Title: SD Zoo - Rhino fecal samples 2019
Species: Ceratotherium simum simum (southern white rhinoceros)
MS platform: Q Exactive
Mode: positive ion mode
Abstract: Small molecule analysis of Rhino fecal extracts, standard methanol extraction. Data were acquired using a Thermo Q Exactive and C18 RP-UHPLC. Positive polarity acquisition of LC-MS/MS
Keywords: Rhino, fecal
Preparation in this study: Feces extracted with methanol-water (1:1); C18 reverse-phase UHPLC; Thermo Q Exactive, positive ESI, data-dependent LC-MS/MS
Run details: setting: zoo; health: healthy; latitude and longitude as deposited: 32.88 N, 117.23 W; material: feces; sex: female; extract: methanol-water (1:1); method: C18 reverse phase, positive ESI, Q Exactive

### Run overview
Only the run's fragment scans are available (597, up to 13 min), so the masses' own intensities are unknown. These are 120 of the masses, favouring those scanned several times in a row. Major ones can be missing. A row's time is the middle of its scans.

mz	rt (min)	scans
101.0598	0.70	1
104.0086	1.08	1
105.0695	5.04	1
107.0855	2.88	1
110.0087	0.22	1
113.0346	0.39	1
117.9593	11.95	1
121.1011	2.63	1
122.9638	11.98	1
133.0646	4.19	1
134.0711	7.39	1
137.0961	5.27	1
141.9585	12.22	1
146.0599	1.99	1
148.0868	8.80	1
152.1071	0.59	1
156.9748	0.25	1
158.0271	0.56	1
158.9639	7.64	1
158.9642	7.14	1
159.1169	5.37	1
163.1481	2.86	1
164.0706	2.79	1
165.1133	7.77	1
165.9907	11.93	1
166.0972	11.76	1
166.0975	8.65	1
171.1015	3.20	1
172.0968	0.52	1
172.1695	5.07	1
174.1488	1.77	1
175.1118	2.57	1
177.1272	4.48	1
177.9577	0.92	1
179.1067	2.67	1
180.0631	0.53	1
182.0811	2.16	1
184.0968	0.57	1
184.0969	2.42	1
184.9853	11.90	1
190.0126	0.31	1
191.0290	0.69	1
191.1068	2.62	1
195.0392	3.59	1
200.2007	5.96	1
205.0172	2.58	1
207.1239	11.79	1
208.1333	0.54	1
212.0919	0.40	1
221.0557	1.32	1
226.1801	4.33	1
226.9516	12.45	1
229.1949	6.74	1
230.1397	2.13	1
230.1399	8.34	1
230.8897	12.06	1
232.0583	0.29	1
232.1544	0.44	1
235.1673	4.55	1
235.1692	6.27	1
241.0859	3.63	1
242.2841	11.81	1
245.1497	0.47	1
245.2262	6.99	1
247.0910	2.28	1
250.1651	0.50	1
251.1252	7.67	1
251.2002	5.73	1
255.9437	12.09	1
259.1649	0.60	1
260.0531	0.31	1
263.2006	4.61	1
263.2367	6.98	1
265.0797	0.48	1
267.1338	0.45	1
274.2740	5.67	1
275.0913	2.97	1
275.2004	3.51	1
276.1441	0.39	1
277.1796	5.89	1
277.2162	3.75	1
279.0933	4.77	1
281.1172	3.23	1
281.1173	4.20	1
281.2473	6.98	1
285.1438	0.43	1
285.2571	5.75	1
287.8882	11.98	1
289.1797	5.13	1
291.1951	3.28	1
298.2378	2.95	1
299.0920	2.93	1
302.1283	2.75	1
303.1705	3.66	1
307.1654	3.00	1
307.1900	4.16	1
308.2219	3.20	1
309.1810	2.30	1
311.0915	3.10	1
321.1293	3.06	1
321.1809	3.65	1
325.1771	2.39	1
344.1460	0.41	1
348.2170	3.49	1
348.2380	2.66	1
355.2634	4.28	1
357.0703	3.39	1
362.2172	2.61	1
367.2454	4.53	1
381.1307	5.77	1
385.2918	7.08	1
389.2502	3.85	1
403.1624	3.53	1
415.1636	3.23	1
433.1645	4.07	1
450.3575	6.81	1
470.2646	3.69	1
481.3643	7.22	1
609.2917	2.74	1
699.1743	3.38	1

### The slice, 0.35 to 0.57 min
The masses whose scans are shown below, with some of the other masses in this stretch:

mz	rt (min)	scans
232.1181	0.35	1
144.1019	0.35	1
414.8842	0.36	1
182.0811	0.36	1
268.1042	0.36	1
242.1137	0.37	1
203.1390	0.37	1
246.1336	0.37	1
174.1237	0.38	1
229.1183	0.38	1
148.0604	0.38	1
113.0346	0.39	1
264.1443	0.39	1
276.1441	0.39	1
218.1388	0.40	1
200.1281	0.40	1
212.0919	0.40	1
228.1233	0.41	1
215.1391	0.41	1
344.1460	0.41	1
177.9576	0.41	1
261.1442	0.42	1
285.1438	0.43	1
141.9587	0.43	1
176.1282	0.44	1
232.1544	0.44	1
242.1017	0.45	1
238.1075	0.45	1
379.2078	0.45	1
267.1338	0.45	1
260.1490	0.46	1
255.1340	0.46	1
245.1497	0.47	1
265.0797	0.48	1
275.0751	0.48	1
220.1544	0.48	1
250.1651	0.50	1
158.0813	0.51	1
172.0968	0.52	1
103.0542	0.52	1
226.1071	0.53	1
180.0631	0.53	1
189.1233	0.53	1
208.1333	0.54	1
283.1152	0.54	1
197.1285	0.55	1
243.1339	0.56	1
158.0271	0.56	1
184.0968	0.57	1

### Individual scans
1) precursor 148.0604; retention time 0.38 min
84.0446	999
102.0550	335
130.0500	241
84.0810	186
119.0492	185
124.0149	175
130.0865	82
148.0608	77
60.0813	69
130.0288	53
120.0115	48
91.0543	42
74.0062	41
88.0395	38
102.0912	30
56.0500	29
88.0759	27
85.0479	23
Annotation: Assigned ions: 130.0500 C5H8NO3+, 102.0550 C4H8NO2+, 84.0446 C4H6NO+, 60.0813 C3H10N+. glutamic acid, NC(CCC(=O)O)C(=O)O; C5H9NO4, [M+H]+. No standard was run. Likely class: Carboxylic acids and derivatives.
Chance of each structure for C5H9NO4 [M+H]+: glutamic acid, NC(CCC(=O)O)C(=O)O, p=0.95; something else, p=0.05

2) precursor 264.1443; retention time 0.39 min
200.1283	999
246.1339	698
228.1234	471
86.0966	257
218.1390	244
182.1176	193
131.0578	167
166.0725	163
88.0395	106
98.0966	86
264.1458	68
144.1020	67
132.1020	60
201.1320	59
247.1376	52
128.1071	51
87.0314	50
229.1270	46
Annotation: Assigned ions: 246.1339 C11H20NO5+, 228.1234 C11H18NO4+, 200.1283 C10H18NO3+, 86.0966 C5H12N+. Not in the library, but it fragments like a known compound (CC(C)CC(NC(C=O)C(O)C(O)C(O)CO)C(=O)O) offset by -30.0106 = -CH2O. (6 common, 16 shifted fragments) So [M+H]+ of C11H21NO6. The link is tentative.

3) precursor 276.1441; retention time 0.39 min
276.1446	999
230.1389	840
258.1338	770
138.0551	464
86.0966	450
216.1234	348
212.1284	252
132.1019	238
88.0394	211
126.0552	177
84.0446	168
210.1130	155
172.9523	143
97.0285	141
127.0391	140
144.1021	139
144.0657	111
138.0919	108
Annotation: Assigned ions: 258.1338 C12H20NO5+, 230.1389 C11H20NO4+. Ion formula C12H22NO6+; adduct and structure open. Likely class: Carboxylic acids and derivatives.
Chance of each structure for C12H23NO7 [M+H-H2O]+: CC(C)CC(NC(C=O)C(O)C(O)C(O)CO)C(=O)O, p=0.25; CC(C)CC(NCC(=O)C(O)C(O)C(O)CO)C(=O)O, p=0.06; something else, p=0.69

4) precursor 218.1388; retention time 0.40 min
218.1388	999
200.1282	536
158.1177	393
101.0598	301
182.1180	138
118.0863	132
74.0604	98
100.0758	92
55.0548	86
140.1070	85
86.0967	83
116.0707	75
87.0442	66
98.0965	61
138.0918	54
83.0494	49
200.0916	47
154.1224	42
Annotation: Ion formula C10H20NO4+; adduct and structure open.

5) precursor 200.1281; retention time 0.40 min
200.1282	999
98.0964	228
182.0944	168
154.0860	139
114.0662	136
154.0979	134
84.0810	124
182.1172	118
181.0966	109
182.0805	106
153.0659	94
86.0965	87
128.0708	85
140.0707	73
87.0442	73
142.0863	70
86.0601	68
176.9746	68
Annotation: Ion formula C10H18NO3+; adduct and structure open.

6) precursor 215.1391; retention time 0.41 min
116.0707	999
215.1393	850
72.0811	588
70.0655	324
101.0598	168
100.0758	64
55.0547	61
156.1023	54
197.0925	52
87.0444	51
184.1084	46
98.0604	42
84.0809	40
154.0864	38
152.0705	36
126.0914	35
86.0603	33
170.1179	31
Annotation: Level 3: C10H18N2O3 | [M+H]+ | Valylproline or isomer | CC(C)C(N)C(=O)N1CCCC1C(=O)O. Class: Organic acids and derivatives > Carboxylic acids and derivatives.

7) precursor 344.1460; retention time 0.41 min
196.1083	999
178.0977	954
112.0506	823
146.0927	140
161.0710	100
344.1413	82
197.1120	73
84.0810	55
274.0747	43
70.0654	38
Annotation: Fragments with one fitting formula: 146.0927 C5H12N3O2+, 112.0506 C4H6N3O+, 84.0810 C5H10N+. Candidate ion formulas, none certain: C15H26N3O2S2+ 0.49; C14H22N3O7+ 0.09. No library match.

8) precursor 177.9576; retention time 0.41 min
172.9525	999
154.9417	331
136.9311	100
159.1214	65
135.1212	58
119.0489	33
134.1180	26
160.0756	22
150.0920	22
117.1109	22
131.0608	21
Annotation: Reads as inorganic or metal-containing ion.

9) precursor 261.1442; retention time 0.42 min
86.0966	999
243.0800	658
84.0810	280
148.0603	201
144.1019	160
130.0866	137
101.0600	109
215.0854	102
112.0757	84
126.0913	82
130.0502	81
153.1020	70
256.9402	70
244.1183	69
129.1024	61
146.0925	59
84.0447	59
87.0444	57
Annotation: C11H21N2O5+; most likely C11H20N2O5 as [M+H]+. No structure assigned. Likely class: Carboxylic acids and derivatives.
Chance of each structure for C11H20N2O5 [M+H]+: Leu-Glu, CC(C)CC(N)C(=O)NC(CCC(=O)O)C(=O)O, p=0.11; Isoleucylglutamate, CCC(C)C(N)C(=O)NC(CCC(=O)O)C(=O)O, p=0.05; something else, p=0.84

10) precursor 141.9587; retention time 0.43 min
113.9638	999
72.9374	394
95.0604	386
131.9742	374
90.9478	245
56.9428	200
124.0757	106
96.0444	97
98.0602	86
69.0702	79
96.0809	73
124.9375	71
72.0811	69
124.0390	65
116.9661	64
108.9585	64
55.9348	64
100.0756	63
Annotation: Probably not a sample metabolite as such: iron adduct ion, FeC3H4NO2+.

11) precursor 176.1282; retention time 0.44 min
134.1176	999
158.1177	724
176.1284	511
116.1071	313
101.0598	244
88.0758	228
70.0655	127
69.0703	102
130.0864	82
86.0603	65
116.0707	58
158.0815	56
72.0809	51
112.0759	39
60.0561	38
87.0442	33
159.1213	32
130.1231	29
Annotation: Assigned ions: 158.1177 C8H16NO2+, 134.1176 C6H16NO2+, 116.1071 C6H14NO+, 101.0598 C5H9O2+. C8H18NO3+; most likely C8H17NO3 as [M+H]+. No structure assigned.
Chance of each structure for C8H17NO3 [M+H]+: N,N-bis(3-hydroxypropyl)acetamide, CC(=O)N(CCCO)CCCO, p=0.32; something else, p=0.68

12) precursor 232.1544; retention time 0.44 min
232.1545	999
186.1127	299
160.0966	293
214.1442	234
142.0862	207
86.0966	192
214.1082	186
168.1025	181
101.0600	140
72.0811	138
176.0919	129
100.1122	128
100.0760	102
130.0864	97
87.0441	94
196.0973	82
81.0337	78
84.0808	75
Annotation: Peaks explained: 214.1442 C11H20NO3+, 186.1127 C9H16NO3+, 160.0966 C7H14NO3+. Ion formula C11H22NO4+; adduct and structure open.

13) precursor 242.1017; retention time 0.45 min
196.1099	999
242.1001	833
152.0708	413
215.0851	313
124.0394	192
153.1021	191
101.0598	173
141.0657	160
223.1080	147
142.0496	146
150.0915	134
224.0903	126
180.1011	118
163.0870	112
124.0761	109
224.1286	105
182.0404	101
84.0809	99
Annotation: Losses from the precursor: H2O to 224.0903. Fragments with one fitting formula: 152.0708 C8H10NO2+, 150.0915 C9H12NO+, 142.0496 C6H8NO3+, 124.0394 C6H6NO2+, 101.0598 C5H9O2+. No formula scored well. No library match.

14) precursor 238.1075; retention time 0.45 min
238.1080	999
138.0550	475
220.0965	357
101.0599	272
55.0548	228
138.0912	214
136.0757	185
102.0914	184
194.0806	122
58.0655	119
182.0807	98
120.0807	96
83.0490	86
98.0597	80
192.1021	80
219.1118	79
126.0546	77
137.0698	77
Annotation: Assigned ions: 220.0965 C12H14NO3+, 138.0550 C7H8NO2+. C12H16NO4+; most likely C12H15NO4 as [M+H]+. No structure assigned.
Chance of each structure for C12H15NO4 [M+H]+: N-(1,3-benzodioxol-5-yl)-4-hydroxypentanamide, CC(O)CCC(=O)Nc1ccc2c(c1)OCO2, p=0.07; N-(1,3-benzodioxol-5-yl)-5-hydroxypentanamide, O=C(CCCCO)Nc1ccc2c(c1)OCO2, p=0.04; CC1OC(=O)Cn2c(C=O)ccc2C(O)C1C, p=0.03; something else, p=0.86

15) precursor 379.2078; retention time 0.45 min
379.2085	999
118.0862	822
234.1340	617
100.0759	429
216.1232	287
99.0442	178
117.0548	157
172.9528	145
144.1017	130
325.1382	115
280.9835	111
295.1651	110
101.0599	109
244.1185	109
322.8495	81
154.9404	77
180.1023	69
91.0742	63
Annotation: Fragments: 234.1340 C10H20NO5+, 118.0862 C5H12NO2+. C16H31N2O8+; most likely C16H30N2O8 as [M+H]+. No structure assigned.

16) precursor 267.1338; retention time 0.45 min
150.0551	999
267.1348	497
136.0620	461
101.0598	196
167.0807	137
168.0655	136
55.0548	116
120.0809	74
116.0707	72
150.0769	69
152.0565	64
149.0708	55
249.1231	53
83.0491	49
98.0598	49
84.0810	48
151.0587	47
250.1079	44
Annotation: Ion formula C13H19N2O4+; adduct and structure open. Another ion of the same compound would help confirm this.

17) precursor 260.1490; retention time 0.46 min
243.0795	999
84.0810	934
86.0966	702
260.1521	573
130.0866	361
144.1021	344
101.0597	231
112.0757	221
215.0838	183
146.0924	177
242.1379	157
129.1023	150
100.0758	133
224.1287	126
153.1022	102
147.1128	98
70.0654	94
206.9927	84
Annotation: Losses from the precursor: H2O to 242.1379, 2 H2O to 224.1287. Fragments with one fitting formula: 144.1021 C7H14NO2+, 130.0866 C6H12NO2+, 101.0597 C5H9O2+, 86.0966 C5H12N+, 84.0810 C5H10N+. No formula scored well. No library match.

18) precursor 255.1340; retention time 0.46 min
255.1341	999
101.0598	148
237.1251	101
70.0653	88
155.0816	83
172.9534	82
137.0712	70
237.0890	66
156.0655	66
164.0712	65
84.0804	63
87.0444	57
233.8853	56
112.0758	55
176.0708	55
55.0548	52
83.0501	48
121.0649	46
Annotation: Losses from the precursor: C3H9NO2 to 164.0712. Assigned ions: 155.0816 C7H11N2O2+, 137.0712 C7H9N2O+, 101.0598 C5H9O2+, 70.0653 C4H8N+. Tentative composition C12H19N2O4+.

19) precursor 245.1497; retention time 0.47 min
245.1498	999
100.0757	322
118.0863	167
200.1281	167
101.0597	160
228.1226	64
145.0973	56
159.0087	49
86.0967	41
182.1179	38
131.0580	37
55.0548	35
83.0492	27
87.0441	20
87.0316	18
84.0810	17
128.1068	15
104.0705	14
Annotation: Fragments: 200.1281 C10H18NO3+, 118.0863 C5H12NO2+, 100.0757 C5H10NO+. Ion formula C11H21N2O4+; adduct and structure open. Likely class: Carboxylic acids and derivatives.

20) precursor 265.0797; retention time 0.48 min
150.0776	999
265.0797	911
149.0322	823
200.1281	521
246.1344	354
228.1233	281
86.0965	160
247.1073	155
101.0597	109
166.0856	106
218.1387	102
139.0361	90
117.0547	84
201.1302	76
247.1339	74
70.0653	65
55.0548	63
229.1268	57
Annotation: Fragments: 149.0322 C5H6N2NaO2+, 101.0597 C5H9O2+, 86.0965 C5H12N+. Ion formula C10H14N2NaO5+; adduct and structure open.

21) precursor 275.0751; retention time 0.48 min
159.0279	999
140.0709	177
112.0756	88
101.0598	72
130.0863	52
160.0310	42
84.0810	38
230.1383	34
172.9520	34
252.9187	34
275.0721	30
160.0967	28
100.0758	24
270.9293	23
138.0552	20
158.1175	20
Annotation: Fragment formulas: 159.0279 C5H4N4NaO+, 140.0709 C7H10NO2+, 112.0756 C6H10NO+. Tentatively Deoxyinosine, O=c1[nH]cnc2c1ncn2C1CC(O)C(CO)O1 or a related isomer (C10H12N4O4, [M+Na]+). Likely class: Purine nucleosides.
Chance of each structure for C10H12N4O4 [M+Na]+: Deoxyinosine, O=c1[nH]cnc2c1ncn2C1CC(O)C(CO)O1, p=0.48; something else, p=0.52

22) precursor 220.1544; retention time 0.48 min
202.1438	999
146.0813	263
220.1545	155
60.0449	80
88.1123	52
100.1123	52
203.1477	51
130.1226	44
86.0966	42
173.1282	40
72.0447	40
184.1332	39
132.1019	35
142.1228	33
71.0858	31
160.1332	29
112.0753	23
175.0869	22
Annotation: Peaks explained: 202.1438 C10H20NO3+, 146.0813 C6H12NO3+, 88.1123 C5H14N+, 60.0449 C2H6NO+. C10H22NO4+; most likely C10H21NO4 as [M+H]+. No structure assigned.

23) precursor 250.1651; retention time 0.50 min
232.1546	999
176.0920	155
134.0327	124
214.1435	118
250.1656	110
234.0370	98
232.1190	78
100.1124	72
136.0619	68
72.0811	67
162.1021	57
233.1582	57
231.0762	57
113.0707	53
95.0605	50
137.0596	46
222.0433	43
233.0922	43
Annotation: Assigned product ions: 232.1546 C11H22NO4+, 214.1435 C11H20NO3+, 176.0920 C7H14NO4+, 137.0596 C8H9O2+, 100.1124 C6H14N+, 72.0811 C4H10N+. C11H24NO5+; most likely C11H23NO5 as [M+H]+. No structure assigned. Likely class: Organooxygen compounds.

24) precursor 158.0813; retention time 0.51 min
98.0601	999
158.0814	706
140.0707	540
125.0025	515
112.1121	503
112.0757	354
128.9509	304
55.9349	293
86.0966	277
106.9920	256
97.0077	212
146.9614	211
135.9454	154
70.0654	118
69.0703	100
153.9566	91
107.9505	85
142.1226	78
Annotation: Losses from the precursor: H2O to 140.0707, CH2O2 to 112.0757, C2H4O2 to 98.0601. Assigned product ions: 140.0707 C7H10NO2+, 98.0601 C5H8NO+. C7H12NO3+; most likely C7H11NO3 as [M+H]+. No structure assigned.

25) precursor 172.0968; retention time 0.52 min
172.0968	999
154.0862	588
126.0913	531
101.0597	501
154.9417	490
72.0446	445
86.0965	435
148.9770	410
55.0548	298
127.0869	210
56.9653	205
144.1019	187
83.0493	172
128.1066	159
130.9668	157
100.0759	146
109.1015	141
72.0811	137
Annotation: Losses from the precursor: H2O to 154.0862, CO to 144.1019, CH2O2 to 126.0913, C3H2O3 to 86.0965. Fragments: 154.0862 C8H12NO2+, 126.0913 C7H12NO+, 101.0597 C5H9O2+. C8H14NO3+; most likely C8H13NO3 as [M+H]+. No structure assigned.

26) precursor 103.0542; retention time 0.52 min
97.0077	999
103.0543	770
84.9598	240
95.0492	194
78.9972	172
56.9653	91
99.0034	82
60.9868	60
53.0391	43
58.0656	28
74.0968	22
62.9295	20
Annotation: Ion formula C8H7+; adduct and structure open. May be an in-source fragment. Much of the strong signal is not assigned to this ion.

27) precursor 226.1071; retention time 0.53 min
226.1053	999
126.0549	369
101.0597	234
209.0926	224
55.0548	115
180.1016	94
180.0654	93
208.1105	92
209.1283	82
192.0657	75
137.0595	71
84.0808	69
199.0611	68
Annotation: Losses from the precursor: CH2O2 to 180.1016, C2H6O to 180.0654. Fragments with one fitting formula: 126.0549 C6H8NO2+, 101.0597 C5H9O2+, 84.0808 C5H10N+. No formula scored well. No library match.

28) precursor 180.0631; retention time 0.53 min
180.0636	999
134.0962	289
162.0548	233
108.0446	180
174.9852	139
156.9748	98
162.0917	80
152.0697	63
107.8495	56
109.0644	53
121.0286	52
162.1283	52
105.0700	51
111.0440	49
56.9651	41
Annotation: Appears at about the same time as scan 24, and together they fit one molecule, C7H11NO3, as [M+H]+ there and [M+Na]+ here. That would make the ion C7H11NNaO3+.

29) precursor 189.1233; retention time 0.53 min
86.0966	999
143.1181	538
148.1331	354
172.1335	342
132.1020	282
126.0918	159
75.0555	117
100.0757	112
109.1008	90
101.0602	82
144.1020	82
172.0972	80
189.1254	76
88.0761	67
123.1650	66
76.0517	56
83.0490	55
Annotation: Elutes with scan 25, and the two masses fit one molecule, C8H13NO3, as [M+H]+ there and [M+NH4]+ here. So this ion is probably C8H17N2O3+.
Chance of each structure for C8H16N2O3 [M+H]+: Gly-Ile, CCC(C)C(NC(=O)CN)C(=O)O, p=0.17; Gly-Leu, CC(C)CC(NC(=O)CN)C(=O)O, p=0.09; something else, p=0.74

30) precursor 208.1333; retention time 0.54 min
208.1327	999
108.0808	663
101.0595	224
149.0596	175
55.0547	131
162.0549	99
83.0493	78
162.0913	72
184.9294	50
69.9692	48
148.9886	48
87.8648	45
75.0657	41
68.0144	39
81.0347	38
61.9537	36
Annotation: Peaks explained: 108.0808 C7H10N+, 101.0595 C5H9O2+. Ion formula C12H18NO2+; adduct and structure open.

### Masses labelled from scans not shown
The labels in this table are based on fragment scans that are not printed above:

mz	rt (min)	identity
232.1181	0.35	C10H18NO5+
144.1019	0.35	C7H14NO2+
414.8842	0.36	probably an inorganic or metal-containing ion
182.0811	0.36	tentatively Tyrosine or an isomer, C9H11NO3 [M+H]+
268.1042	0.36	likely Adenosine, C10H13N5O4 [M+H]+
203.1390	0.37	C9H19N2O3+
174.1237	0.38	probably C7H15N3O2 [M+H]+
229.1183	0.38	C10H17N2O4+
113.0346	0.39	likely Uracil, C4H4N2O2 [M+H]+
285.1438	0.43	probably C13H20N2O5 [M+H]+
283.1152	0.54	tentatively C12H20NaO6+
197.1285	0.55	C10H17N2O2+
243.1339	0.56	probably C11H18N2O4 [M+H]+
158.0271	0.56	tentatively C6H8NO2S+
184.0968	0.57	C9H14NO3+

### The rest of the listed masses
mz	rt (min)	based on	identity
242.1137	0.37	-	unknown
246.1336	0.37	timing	probably [M+H-H2O]+ of the molecule that gives 264.1443 (C11H21NO6)
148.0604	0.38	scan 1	glutamic acid, C5H9NO4 [M+H]+
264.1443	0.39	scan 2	probably C11H21NO6 [M+H]+
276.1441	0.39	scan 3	C12H22NO6+
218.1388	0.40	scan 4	C10H20NO4+
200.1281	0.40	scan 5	C10H18NO3+
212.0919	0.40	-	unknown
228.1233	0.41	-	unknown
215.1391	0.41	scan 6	tentatively Valylproline or an isomer, C10H18N2O3 [M+H]+
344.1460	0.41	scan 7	unknown
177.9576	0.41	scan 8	probably an inorganic or metal-containing ion
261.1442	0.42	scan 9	probably C11H20N2O5 [M+H]+
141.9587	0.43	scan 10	probably an iron adduct ion
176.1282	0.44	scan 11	probably C8H17NO3 [M+H]+
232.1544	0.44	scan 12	C11H22NO4+
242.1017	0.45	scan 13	unknown
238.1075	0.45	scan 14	probably C12H15NO4 [M+H]+
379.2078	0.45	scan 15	probably C16H30N2O8 [M+H]+
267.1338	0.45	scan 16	probably C13H19N2O4+
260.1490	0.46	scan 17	unknown
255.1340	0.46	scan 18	tentatively C12H19N2O4+
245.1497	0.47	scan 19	C11H21N2O4+
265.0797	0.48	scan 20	probably C10H14N2NaO5+
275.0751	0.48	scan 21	tentatively Deoxyinosine or an isomer, C10H12N4O4 [M+Na]+
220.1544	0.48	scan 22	probably C10H21NO4 [M+H]+
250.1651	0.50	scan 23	probably C11H23NO5 [M+H]+
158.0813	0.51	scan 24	probably C7H11NO3 [M+H]+
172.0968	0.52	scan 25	probably C8H13NO3 [M+H]+
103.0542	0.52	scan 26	probably C8H7+ (the spectrum may be mixed)
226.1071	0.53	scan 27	unknown
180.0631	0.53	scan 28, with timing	probably [M+Na]+ of the molecule that gives 158.0813 (C7H11NO3)
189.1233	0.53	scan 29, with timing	probably [M+NH4]+ of the molecule that gives 172.0968 (C8H13NO3)
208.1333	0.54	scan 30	C12H18NO2+

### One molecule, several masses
- At 0.39 min, 2 masses probably come from one molecule, C11H21NO6: 264.1443 [M+H]+ and 246.1336 [M+H-H2O]+.
- At 0.51 min, 2 masses probably come from one molecule, C7H11NO3: 158.0813 [M+H]+ and 180.0631 [M+Na]+.
- At 0.52 min, 2 masses probably come from one molecule, C8H13NO3: 172.0968 [M+H]+ and 189.1233 [M+NH4]+.